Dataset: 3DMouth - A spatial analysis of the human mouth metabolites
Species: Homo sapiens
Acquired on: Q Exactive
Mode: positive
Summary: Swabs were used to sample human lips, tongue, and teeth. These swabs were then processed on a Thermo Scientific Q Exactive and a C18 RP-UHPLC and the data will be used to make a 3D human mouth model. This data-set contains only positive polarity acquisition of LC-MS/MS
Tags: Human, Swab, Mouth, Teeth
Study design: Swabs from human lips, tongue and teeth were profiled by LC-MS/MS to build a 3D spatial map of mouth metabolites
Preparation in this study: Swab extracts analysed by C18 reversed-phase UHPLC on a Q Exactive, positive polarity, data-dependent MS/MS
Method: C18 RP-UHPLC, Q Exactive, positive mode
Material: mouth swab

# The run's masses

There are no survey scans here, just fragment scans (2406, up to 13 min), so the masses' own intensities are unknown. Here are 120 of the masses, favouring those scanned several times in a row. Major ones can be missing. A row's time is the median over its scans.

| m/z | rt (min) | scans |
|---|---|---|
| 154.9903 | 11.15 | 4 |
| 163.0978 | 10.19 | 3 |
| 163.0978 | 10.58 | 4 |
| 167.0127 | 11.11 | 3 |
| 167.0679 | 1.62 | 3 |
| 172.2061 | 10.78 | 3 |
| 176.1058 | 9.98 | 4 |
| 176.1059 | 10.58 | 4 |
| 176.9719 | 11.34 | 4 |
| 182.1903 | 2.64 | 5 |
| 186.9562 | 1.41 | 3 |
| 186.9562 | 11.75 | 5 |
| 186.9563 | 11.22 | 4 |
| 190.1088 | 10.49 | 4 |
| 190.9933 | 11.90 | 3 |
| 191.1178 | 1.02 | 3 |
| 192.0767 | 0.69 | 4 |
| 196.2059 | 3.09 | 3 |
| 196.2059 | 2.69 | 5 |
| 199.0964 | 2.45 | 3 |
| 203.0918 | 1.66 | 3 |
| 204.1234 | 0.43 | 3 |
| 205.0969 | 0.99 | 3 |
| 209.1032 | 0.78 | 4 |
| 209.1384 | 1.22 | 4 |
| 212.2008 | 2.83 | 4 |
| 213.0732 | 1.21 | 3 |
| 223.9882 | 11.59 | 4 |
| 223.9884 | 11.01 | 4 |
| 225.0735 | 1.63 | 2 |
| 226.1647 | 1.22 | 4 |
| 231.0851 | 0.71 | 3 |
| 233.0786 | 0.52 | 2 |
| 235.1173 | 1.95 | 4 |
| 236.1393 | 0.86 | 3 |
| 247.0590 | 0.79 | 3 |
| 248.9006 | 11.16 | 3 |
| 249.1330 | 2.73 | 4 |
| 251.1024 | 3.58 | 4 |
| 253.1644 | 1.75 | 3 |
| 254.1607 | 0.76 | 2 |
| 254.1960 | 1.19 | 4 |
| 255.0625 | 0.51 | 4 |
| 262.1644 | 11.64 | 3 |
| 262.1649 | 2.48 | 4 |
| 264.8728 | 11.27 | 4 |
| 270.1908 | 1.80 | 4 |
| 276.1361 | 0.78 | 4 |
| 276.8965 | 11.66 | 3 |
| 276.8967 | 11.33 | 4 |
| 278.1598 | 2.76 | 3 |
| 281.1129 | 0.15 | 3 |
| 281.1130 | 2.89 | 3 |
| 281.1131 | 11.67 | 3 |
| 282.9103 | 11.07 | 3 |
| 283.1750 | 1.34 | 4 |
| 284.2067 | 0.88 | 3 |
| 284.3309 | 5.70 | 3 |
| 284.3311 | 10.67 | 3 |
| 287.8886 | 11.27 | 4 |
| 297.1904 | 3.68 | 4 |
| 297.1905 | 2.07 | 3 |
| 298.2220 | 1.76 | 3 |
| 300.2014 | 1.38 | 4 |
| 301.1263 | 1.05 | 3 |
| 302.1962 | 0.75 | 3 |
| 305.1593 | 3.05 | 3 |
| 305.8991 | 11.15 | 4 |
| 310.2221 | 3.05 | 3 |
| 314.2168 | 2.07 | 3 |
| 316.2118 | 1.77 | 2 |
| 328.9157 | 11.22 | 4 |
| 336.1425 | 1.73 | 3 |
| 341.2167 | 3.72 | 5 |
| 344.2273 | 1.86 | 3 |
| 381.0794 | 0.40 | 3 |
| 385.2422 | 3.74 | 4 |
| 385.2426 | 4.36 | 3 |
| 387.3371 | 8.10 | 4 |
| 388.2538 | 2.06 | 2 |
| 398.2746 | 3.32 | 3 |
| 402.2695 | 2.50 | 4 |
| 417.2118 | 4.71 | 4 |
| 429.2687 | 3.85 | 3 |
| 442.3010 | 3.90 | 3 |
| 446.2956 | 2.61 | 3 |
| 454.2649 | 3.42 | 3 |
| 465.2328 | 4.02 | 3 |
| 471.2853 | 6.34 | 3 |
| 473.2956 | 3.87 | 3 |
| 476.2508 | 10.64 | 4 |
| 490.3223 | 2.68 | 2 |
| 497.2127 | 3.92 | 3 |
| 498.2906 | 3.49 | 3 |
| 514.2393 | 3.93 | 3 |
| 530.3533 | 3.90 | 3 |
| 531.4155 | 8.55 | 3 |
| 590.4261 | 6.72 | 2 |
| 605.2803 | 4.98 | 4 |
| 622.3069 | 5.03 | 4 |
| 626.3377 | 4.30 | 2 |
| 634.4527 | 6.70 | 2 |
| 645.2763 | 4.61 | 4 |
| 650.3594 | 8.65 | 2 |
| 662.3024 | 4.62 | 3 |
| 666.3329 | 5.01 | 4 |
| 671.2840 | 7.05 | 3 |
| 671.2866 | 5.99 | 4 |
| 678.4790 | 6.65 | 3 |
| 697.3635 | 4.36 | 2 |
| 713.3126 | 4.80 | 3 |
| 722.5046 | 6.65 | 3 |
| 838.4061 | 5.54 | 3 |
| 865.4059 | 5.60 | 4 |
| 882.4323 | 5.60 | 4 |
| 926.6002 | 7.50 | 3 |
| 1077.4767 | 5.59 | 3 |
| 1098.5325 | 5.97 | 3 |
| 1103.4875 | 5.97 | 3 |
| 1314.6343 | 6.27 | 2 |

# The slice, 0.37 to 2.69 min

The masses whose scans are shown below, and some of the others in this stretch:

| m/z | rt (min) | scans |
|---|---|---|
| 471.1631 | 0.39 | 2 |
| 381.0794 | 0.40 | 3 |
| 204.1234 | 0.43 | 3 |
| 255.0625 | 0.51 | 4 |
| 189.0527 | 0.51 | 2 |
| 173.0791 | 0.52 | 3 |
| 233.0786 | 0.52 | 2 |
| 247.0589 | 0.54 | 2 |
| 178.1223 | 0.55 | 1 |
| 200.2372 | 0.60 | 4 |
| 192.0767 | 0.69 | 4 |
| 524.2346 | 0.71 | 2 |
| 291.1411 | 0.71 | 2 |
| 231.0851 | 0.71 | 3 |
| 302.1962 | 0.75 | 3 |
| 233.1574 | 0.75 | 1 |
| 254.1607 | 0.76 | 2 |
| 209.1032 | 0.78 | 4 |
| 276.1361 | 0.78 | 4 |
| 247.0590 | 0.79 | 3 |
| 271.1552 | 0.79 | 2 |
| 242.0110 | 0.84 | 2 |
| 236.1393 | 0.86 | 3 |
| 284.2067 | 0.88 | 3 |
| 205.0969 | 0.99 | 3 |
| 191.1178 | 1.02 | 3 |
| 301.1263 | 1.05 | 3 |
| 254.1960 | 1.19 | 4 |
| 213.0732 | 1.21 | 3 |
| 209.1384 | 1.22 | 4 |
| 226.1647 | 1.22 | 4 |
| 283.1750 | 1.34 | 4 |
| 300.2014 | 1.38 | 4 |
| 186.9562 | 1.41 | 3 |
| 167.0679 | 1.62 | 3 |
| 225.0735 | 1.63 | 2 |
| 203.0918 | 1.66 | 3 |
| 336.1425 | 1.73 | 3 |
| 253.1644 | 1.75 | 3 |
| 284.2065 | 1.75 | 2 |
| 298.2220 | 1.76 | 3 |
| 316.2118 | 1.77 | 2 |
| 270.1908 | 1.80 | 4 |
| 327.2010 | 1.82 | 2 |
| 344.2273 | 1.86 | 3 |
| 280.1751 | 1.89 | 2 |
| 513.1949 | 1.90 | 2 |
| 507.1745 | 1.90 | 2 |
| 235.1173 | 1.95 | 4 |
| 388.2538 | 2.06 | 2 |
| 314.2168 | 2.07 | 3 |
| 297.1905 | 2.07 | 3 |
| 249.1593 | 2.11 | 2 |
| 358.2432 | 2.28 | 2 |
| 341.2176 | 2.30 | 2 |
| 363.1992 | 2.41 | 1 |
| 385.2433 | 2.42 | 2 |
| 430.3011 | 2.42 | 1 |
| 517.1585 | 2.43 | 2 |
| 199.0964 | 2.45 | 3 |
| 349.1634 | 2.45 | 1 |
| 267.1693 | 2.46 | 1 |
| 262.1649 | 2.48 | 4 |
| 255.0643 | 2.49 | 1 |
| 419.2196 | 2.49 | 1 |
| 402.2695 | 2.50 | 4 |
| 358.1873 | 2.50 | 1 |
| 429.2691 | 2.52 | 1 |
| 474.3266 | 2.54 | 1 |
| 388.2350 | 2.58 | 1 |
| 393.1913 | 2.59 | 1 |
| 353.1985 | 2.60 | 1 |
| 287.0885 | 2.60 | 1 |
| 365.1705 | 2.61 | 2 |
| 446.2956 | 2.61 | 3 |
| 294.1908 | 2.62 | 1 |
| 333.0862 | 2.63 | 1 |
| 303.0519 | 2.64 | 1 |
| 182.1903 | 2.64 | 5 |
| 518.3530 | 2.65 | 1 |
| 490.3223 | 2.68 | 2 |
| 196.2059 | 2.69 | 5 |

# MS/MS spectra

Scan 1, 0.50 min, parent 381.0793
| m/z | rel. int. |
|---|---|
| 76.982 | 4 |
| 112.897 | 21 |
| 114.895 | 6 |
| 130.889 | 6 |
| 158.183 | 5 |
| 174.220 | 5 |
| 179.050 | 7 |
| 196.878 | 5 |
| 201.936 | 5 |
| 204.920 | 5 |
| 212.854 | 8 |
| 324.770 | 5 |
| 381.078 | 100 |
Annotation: Reads as inorganic or metal-containing ion. This scan alone may not settle the call.

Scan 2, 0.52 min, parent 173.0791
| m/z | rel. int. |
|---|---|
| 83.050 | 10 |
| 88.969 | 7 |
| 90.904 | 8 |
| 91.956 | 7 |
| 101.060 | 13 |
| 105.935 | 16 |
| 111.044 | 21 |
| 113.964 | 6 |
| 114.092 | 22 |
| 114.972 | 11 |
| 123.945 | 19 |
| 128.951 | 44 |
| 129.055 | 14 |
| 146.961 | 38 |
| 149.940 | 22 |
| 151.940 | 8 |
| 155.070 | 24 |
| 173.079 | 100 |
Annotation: Reads as inorganic or metal-containing ion. This scan alone may not settle the call.

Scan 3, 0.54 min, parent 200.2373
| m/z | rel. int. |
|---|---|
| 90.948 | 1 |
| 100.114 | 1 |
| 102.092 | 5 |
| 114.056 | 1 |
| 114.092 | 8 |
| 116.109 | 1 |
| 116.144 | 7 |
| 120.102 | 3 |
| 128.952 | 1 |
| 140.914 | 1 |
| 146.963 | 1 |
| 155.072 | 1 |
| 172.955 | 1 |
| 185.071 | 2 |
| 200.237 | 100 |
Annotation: Best ion formula, uncertain: C13H30N+.

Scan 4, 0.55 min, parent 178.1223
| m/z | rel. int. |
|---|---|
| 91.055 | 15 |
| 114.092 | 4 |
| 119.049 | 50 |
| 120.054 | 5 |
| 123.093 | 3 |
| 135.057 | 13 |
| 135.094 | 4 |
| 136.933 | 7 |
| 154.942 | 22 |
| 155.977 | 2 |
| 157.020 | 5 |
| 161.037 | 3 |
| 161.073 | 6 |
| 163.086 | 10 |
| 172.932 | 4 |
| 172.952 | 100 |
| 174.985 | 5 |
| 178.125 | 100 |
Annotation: Losses from the precursor: C3H9N to 119.049. By mass alone: 91.055 C7H7+. Often a marker: 91.055 (benzyl or tropylium); isomers are possible. Formula: undetermined. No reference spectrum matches.

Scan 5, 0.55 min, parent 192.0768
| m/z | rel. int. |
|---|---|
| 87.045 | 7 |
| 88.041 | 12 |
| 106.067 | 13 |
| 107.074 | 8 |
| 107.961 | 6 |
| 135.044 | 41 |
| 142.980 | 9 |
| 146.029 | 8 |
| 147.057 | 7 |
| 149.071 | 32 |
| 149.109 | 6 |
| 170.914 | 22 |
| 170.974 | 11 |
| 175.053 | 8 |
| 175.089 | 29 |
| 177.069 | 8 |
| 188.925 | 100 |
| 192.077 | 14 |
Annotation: Ion C9H10N3O2+, likely [M+H]+ of C9H9N3O2; structure open. Some main peaks are unassigned, so the spectrum may be mixed.

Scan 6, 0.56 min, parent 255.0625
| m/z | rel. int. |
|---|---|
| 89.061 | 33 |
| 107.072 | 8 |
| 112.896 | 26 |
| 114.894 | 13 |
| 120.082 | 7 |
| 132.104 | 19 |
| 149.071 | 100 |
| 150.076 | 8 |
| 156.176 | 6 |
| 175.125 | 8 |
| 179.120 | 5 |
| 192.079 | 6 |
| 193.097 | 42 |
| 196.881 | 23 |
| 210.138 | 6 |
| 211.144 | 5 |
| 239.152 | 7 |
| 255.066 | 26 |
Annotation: By mass alone: 89.061 C4H9O2+. Often a marker: 89.061 (polyethylene glycol unit); isomers are possible. Formula: undetermined. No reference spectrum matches.

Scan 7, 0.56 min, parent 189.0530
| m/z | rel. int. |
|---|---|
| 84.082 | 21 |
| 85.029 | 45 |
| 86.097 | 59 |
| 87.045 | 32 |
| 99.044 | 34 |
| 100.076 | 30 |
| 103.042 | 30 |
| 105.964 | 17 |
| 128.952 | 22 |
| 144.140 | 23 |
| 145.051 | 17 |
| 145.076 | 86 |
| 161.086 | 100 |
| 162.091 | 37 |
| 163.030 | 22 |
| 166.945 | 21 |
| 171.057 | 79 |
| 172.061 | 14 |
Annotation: By mass alone: 87.045 C4H7O2+, 85.029 C4H5O2+. Formula: undetermined. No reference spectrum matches.

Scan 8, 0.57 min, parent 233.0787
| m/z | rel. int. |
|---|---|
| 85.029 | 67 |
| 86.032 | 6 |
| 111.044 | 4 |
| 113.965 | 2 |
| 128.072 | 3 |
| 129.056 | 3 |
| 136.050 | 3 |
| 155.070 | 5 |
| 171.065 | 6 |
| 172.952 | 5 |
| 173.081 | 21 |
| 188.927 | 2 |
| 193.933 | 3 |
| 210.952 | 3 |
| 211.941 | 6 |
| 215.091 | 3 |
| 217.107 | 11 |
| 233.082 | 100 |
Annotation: Best ion formula, uncertain: C13H13O4+. This spectrum alone may not be enough to confirm it.
Fragment ions: 233.082 C13H13O4+ (precursor); 129.056 C6H9O3+; 111.044 C6H7O2+; 85.029 C4H5O2+

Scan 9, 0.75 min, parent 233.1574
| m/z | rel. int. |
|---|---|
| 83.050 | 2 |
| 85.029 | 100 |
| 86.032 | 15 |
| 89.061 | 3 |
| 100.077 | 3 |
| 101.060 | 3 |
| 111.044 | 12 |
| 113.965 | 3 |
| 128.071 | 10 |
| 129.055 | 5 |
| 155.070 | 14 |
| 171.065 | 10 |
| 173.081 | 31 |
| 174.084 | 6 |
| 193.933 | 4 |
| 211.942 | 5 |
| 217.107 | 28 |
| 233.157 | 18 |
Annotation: The ion is C11H22NO4+. The selected precursor is its M+1 isotope peak.

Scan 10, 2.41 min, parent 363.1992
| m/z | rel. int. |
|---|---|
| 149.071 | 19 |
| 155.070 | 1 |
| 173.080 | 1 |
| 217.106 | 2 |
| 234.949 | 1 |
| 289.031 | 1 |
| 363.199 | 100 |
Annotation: The ion is C15H32NaO8+. This ion alone may not settle the call.

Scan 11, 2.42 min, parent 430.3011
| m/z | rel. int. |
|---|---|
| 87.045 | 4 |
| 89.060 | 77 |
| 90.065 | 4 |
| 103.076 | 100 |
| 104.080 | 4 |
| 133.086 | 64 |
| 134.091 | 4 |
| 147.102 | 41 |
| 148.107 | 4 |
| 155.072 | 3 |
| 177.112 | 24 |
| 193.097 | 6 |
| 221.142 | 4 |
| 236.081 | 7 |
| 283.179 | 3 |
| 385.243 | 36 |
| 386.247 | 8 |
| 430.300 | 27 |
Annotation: Losses from the precursor: C2H7N to 385.243. By mass alone: 89.060 C4H9O2+. Often a marker: 89.060 (polyethylene glycol unit); isomers are possible. Formula: undetermined. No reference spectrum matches.

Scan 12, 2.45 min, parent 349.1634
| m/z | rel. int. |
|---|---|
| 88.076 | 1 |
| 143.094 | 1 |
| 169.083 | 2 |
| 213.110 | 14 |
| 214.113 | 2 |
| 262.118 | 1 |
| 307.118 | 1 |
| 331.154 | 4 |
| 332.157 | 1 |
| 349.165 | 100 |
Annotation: Best ion formula, uncertain: C14H30KO7+. This ion alone may not settle the call.

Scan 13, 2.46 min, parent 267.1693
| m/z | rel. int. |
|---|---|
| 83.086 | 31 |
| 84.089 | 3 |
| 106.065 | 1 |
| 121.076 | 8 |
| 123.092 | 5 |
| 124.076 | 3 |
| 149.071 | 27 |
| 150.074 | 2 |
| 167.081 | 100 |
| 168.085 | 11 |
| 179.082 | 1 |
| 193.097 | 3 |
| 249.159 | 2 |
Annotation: Best ion formula, uncertain: C14H23N2O3+.
Fragment ions: 167.081 C8H11N2O2+; 149.071 C8H9N2O+; 123.092 C7H11N2+; 121.076 C7H9N2+; 83.086 C6H11+

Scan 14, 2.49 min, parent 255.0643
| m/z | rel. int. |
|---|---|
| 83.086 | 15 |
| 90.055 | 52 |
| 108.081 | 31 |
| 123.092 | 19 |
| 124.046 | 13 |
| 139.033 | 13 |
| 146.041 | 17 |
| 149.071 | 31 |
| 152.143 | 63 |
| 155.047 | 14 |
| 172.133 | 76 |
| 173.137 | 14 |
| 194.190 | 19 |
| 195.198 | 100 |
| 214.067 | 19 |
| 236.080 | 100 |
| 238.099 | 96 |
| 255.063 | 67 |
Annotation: Best ion formula, uncertain: C10H16KO5+. This ion alone may not settle the call. Some main peaks are unassigned, so the spectrum may be mixed.

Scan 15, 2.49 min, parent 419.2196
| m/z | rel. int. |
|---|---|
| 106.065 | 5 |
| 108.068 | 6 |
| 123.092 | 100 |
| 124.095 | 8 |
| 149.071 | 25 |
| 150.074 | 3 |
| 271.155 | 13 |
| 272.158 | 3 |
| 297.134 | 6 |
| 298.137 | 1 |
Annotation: [M+H]+ of C23H26N6O2; a weak lead is Cc1ccc(NC(=O)NC(C)c2ccccn2)cc1NC(=O)NC(C)c1ccccn1 or something close to it. Likely class: Benzene and substituted derivatives.
Fragment ions: 297.134 C16H17N4O2+; 271.155 C15H19N4O+; 149.071 C8H9N2O+; 123.092 C7H11N2+; 106.065 C7H8N+

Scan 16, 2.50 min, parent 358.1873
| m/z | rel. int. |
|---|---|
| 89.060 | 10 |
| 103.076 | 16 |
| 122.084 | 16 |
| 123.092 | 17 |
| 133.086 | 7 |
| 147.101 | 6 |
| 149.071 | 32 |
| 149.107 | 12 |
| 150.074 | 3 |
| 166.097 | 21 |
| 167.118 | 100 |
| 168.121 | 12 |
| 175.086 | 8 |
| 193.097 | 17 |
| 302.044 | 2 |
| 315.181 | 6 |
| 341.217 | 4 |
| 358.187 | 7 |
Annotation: Ion C18H24N5O3+, likely [M+H]+ of C18H23N5O3; structure open.
Fragment ions: 358.187 C18H24N5O3+ (precursor); 315.181 C17H23N4O2+; 193.097 C10H13N2O2+; 175.086 C10H11N2O+; 167.118 C9H15N2O+; 166.097 C8H12N3O+; 149.107 C9H13N2+; 149.071 C8H9N2O+; 147.101 C7H15O3+; 123.092 C7H11N2+; 103.076 C5H11O2+

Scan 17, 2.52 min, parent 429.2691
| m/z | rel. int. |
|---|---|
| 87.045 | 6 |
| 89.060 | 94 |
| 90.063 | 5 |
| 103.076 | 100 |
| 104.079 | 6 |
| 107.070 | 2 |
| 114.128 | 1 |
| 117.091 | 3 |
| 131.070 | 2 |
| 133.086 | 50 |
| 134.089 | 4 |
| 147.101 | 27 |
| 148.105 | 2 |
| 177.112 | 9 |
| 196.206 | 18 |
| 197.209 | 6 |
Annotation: [M+H]+ of C19H40O10, probably nonaethylene glycol monomethyl ether, COCCOCCOCCOCCOCCOCCOCCOCCOCCO. Likely class: Organooxygen compounds.
Candidates for C19H40O10 [M+H]+, with the chance of each: nonaethylene glycol monomethyl ether, COCCOCCOCCOCCOCCOCCOCCOCCOCCO: 0.76; something else: 0.24
Fragment ions: 177.112 C8H17O4+; 147.101 C7H15O3+; 133.086 C6H13O3+; 103.076 C5H11O2+; 89.060 C4H9O2+; 87.045 C4H7O2+

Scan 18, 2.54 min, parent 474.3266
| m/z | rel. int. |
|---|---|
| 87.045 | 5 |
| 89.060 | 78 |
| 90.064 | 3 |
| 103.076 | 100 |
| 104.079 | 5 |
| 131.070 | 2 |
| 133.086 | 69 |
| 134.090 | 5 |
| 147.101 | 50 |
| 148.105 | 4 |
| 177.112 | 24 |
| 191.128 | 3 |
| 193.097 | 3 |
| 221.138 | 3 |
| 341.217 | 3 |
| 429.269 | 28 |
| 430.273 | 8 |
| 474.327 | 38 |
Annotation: Ion C21H48NO10+, likely [M+NH4]+ of C21H44O10; structure open. This scan alone may not settle the call.
Fragment ions: 474.327 C21H48NO10+ (precursor); 429.269 C19H41O10+; 177.112 C8H17O4+; 147.101 C7H15O3+; 133.086 C6H13O3+; 103.076 C5H11O2+; 89.060 C4H9O2+; 87.045 C4H7O2+

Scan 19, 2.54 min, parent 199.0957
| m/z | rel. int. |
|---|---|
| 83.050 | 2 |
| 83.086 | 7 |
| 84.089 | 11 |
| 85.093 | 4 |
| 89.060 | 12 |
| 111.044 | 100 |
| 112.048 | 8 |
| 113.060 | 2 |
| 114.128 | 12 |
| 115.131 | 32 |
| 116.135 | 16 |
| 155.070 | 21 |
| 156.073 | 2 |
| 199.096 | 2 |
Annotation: Best ion formula, uncertain: C10H15O4+.
Fragment ions: 199.096 C10H15O4+ (precursor); 111.044 C6H7O2+; 89.060 C4H9O2+; 83.086 C6H11+

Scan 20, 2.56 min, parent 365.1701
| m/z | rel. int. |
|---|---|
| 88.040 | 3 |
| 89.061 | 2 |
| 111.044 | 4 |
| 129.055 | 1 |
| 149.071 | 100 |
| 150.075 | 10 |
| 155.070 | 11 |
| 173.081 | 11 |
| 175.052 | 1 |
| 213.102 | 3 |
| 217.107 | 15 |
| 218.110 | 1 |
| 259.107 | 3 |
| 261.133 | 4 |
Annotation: Best ion formula, uncertain: C18H25N2O6+. This scan alone may not settle the call.
Fragment ions: 217.107 C10H17O5+; 149.071 C8H9N2O+

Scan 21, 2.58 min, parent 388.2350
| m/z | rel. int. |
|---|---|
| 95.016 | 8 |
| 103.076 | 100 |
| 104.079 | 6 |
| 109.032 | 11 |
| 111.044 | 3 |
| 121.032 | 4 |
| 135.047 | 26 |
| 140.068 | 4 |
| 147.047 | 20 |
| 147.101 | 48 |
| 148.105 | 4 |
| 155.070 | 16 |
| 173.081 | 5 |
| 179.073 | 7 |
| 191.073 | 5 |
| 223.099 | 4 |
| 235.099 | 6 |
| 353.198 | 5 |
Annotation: Best ion formula, uncertain: C20H30N5O3+. This ion alone may not settle the call.
Fragment ions: 353.198 C20H25N4O2+; 147.101 C7H15O3+; 103.076 C5H11O2+

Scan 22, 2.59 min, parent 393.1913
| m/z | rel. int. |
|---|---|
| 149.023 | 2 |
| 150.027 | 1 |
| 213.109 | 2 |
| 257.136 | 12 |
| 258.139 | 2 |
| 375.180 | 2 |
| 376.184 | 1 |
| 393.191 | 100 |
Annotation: Best ion formula, uncertain: C21H29O7+. This spectrum alone may not be enough to confirm it.
Fragment ions: 393.191 C21H29O7+ (precursor); 375.180 C21H27O6+; 257.136 C20H17+; 149.023 C8H5O3+

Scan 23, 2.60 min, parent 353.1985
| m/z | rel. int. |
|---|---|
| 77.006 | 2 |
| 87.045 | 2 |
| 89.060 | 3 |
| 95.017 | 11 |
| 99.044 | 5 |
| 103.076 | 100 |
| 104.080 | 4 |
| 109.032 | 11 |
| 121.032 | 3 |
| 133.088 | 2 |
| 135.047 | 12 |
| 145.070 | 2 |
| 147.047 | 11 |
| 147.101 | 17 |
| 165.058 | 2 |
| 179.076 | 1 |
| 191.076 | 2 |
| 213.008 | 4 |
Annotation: Best ion formula, uncertain: C20H25N4O2+. This ion alone may not settle the call.
Fragment ions: 103.076 C5H11O2+; 99.044 C5H7O2+

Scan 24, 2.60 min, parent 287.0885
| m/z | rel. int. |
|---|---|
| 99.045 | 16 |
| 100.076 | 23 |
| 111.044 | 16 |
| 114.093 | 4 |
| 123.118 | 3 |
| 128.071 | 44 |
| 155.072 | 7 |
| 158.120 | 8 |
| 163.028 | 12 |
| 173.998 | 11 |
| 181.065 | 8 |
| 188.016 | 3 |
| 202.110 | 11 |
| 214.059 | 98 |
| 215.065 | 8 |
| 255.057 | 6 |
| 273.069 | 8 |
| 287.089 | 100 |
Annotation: The ion is C11H20KO6+. This ion alone may not settle the call.

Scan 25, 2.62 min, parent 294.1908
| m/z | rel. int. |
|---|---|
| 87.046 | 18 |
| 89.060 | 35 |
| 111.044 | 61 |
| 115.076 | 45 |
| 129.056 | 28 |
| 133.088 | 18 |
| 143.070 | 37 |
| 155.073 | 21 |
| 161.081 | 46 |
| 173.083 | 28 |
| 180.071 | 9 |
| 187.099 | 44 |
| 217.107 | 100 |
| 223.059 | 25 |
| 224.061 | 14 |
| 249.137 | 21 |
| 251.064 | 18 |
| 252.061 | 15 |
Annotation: Best ion formula, uncertain: C13H28NO6+.
Fragment ions: 217.107 C10H17O5+; 161.081 C7H13O4+; 143.070 C7H11O3+; 133.088 C6H13O3+; 129.056 C6H9O3+; 115.076 C6H11O2+; 111.044 C6H7O2+; 89.060 C4H9O2+; 87.046 C4H7O2+

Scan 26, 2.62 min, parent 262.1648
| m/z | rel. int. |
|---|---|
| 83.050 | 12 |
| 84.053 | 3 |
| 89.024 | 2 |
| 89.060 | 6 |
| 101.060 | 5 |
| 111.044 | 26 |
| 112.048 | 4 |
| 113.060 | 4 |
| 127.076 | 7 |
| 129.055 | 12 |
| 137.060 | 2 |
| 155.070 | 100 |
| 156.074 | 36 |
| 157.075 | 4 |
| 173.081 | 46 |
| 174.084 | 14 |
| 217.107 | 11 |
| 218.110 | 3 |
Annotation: Best ion formula, uncertain: C12H24NO5+. This scan alone may not settle the call. Some main peaks are unassigned, so the spectrum may be mixed.

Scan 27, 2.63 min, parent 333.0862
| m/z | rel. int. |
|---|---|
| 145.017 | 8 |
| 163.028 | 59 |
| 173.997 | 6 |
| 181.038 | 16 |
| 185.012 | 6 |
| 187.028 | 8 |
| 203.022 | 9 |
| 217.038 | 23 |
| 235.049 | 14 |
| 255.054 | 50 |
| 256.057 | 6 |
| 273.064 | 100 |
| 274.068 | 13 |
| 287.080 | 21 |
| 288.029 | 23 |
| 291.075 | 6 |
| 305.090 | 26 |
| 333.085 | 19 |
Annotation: Losses from the precursor: CO to 305.090, C2H7N to 288.029, CH2O2 to 287.080, C2H4O2 to 273.064. Formula candidates: C11H17N4O6S+, score 0.08. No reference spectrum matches.

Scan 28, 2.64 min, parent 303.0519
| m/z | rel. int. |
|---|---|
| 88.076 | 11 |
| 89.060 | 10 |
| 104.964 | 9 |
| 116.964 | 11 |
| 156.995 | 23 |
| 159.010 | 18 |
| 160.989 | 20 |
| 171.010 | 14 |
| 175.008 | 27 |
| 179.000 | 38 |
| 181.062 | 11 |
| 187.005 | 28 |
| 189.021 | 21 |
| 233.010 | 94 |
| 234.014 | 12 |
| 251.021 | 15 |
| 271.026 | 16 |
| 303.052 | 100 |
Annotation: Reads as iron adduct ion (FeC11H19O6+).

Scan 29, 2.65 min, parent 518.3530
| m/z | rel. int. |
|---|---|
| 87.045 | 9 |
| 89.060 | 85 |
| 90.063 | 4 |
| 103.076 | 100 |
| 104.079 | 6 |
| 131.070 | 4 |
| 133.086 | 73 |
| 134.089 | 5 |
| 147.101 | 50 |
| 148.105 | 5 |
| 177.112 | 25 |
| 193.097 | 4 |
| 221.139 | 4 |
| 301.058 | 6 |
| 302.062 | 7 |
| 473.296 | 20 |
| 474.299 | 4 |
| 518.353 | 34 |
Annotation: Losses from the precursor: C2H7N to 473.296. By mass alone: 89.060 C4H9O2+, 87.045 C4H7O2+. Often a marker: 89.060 (polyethylene glycol unit); isomers are possible. Formula candidates: C27H52NO6S+, score 0.15. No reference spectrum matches.

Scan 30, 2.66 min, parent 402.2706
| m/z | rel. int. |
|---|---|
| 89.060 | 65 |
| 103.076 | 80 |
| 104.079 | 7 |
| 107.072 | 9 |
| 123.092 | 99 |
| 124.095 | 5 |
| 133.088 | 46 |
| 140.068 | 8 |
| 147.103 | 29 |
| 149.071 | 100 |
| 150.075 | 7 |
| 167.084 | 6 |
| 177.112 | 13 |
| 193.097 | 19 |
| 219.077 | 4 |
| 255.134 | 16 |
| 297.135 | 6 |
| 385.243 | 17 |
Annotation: Ion C17H40NO9+, likely [M+NH4]+ of C17H36O9; structure open.
Candidates for C17H36O9 [M+NH4]+, with the chance of each: COCCOCCOCCOCCOCCOCCOCCOCCO: 0.30; something else: 0.70
Fragment ions: 385.243 C17H37O9+; 177.112 C8H17O4+; 147.103 C7H15O3+; 133.088 C6H13O3+; 107.072 C4H11O3+; 103.076 C5H11O2+; 89.060 C4H9O2+

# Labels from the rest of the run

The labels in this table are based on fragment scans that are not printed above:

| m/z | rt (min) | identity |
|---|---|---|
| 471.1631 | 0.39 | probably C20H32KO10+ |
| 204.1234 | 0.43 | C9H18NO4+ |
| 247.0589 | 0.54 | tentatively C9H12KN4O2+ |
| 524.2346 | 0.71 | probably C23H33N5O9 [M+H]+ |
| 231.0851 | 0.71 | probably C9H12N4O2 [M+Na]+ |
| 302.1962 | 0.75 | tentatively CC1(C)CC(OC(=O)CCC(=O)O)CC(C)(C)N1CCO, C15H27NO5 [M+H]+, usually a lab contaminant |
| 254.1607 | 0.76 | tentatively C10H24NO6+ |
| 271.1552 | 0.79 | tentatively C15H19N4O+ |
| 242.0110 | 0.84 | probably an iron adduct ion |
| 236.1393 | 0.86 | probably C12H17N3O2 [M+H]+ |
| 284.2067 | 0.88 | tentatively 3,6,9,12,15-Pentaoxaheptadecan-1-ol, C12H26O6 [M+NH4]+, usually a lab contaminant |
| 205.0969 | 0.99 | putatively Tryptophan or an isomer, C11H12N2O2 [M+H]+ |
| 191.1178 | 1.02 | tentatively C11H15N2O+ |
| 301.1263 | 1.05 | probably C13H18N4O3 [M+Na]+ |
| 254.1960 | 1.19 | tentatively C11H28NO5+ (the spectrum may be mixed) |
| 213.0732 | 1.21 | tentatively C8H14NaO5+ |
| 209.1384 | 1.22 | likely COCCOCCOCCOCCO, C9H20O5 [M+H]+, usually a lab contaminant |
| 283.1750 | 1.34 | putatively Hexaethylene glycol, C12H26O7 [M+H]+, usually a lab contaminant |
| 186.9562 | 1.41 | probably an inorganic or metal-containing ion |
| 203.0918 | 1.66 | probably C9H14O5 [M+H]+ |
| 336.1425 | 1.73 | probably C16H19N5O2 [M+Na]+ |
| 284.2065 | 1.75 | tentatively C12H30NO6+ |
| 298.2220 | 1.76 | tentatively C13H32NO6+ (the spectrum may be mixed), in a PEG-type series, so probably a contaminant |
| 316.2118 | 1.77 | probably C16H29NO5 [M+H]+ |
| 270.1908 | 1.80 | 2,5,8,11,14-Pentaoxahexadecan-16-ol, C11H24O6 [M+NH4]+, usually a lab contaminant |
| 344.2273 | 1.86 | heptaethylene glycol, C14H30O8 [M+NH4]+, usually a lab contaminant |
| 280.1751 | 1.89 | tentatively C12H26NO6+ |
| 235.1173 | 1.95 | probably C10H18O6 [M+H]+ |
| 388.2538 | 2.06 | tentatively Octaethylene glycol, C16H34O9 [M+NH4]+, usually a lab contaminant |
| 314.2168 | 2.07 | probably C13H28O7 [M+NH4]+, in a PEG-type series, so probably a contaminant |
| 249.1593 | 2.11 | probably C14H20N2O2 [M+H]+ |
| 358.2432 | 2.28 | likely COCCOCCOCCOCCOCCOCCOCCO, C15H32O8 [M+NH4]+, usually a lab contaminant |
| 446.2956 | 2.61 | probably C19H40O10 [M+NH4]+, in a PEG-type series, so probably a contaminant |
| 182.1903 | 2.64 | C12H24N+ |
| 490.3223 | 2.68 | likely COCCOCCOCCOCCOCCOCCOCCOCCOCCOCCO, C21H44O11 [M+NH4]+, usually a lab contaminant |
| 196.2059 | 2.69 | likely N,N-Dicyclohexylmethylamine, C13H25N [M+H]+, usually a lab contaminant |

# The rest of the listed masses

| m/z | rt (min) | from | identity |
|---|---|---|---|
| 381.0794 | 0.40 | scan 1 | probably an inorganic or metal-containing ion |
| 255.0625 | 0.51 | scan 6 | no label |
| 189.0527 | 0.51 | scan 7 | no label |
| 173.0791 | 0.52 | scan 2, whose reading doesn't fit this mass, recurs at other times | no label (perhaps background, or a peak's tail) |
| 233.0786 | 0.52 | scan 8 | tentatively C13H13O4+ |
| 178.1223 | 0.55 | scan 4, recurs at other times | no label (perhaps background, or a peak's tail) |
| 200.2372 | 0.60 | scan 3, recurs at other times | tentatively C13H30N+ (perhaps background, or a peak's tail) |
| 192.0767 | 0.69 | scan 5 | probably C9H9N3O2 [M+H]+ (the spectrum may be mixed) |
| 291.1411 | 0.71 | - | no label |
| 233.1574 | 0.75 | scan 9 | perhaps an isotope peak of C11H22NO4+ |
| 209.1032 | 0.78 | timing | probably [M+H]+ of the molecule that gives 231.0851 (C9H12N4O2) |
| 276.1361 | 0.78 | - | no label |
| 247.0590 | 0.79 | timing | probably [M+K]+ of the molecule that gives 231.0851 (C9H12N4O2) |
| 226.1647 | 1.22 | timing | probably [M+NH4]+ of the molecule that gives 209.1384 (likely COCCOCCOCCOCCO), usually a lab contaminant |
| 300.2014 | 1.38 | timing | probably [M+NH4]+ of the molecule that gives 283.1750 (putatively Hexaethylene glycol), usually a lab contaminant |
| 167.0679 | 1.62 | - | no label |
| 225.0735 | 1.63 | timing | probably [M+Na]+ of the molecule that gives 203.0918 (C9H14O5) |
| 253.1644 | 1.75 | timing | probably [M+H]+ of the molecule that gives 270.1908 (2,5,8,11,14-Pentaoxahexadecan-16-ol), usually a lab contaminant |
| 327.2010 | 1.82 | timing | probably [M+H]+ of the molecule that gives 344.2273 (heptaethylene glycol), usually a lab contaminant |
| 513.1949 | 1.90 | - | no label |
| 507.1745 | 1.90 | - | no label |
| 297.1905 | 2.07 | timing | probably [M+H]+ of the molecule that gives 314.2168 (C13H28O7), in a PEG-type series, so probably a contaminant |
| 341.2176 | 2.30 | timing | probably [M+H]+ of the molecule that gives 358.2432 (likely COCCOCCOCCOCCOCCOCCOCCO), usually a lab contaminant |
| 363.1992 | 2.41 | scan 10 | probably C15H32NaO8+ |
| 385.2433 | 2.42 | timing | probably [M+H]+ of the molecule that gives 402.2695 (C17H36O9), in a PEG-type series, so probably a contaminant |
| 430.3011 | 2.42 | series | likely an ethoxylated polymer, in a series with steps of C2H4O |
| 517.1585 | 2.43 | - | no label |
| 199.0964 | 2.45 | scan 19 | tentatively C10H15O4+ |
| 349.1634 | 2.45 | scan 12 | tentatively C14H30KO7+ |
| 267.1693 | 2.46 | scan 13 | tentatively C14H23N2O3+ |
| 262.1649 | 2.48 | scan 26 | tentatively C12H24NO5+ (the spectrum may be mixed), in a PEG-type series, so probably a contaminant |
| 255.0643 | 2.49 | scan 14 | tentatively C10H16KO5+ (the spectrum may be mixed) |
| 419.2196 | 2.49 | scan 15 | tentatively Cc1ccc(NC(=O)NC(C)c2ccccn2)cc1NC(=O)NC(C)c1ccccn1 or an isomer, C23H26N6O2 [M+H]+ |
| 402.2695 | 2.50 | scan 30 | probably C17H36O9 [M+NH4]+, in a PEG-type series, so probably a contaminant |
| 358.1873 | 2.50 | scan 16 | probably C18H23N5O3 [M+H]+ |
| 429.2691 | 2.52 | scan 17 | likely nonaethylene glycol monomethyl ether, C19H40O10 [M+H]+, usually a lab contaminant |
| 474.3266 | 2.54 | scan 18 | probably C21H44O10 [M+NH4]+, in a PEG-type series, so probably a contaminant |
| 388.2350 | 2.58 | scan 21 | tentatively C20H30N5O3+ |
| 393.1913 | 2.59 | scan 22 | tentatively C21H29O7+ |
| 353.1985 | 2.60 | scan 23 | tentatively C20H25N4O2+ |
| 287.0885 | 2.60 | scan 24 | probably C11H20KO6+ |
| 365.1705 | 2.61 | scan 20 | tentatively C18H25N2O6+ |
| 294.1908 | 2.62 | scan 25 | tentatively C13H28NO6+ |
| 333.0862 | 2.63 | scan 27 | no label |
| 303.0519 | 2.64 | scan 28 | probably an iron adduct ion |
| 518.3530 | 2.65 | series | likely an ethoxylated polymer, in a series with steps of C2H4O |

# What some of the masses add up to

- At 0.71 min, 3 masses probably come from one molecule, C9H12N4O2: 231.0851 [M+Na]+, 209.1032 [M+H]+ and 247.0590 [M+K]+.
- At 1.22 min, 2 masses probably come from one molecule, likely COCCOCCOCCOCCO (C9H20O5), usually a lab contaminant: 209.1384 [M+H]+ and 226.1647 [M+NH4]+.
- At 1.34 min, 2 masses probably come from one molecule, putatively Hexaethylene glycol (C12H26O7), usually a lab contaminant: 283.1750 [M+H]+ and 300.2014 [M+NH4]+.
- At 1.66 min, 2 masses probably come from one molecule, C9H14O5: 203.0918 [M+H]+ and 225.0735 [M+Na]+.
- At 1.80 min, 2 masses probably come from one molecule, 2,5,8,11,14-Pentaoxahexadecan-16-ol (C11H24O6), usually a lab contaminant: 270.1908 [M+NH4]+ and 253.1644 [M+H]+.
- At 1.86 min, 2 masses probably come from one molecule, heptaethylene glycol (C14H30O8), usually a lab contaminant: 344.2273 [M+NH4]+ and 327.2010 [M+H]+.
- At 2.07 min, 2 masses probably come from one molecule, C13H28O7, in a PEG-type series, so probably a contaminant: 314.2168 [M+NH4]+ and 297.1905 [M+H]+.
- At 2.28 min, 2 masses probably come from one molecule, likely COCCOCCOCCOCCOCCOCCOCCO (C15H32O8), usually a lab contaminant: 358.2432 [M+NH4]+ and 341.2176 [M+H]+.
- At 2.50 min, 2 masses probably come from one molecule, C17H36O9, in a PEG-type series, so probably a contaminant: 402.2695 [M+NH4]+ and 385.2433 [M+H]+.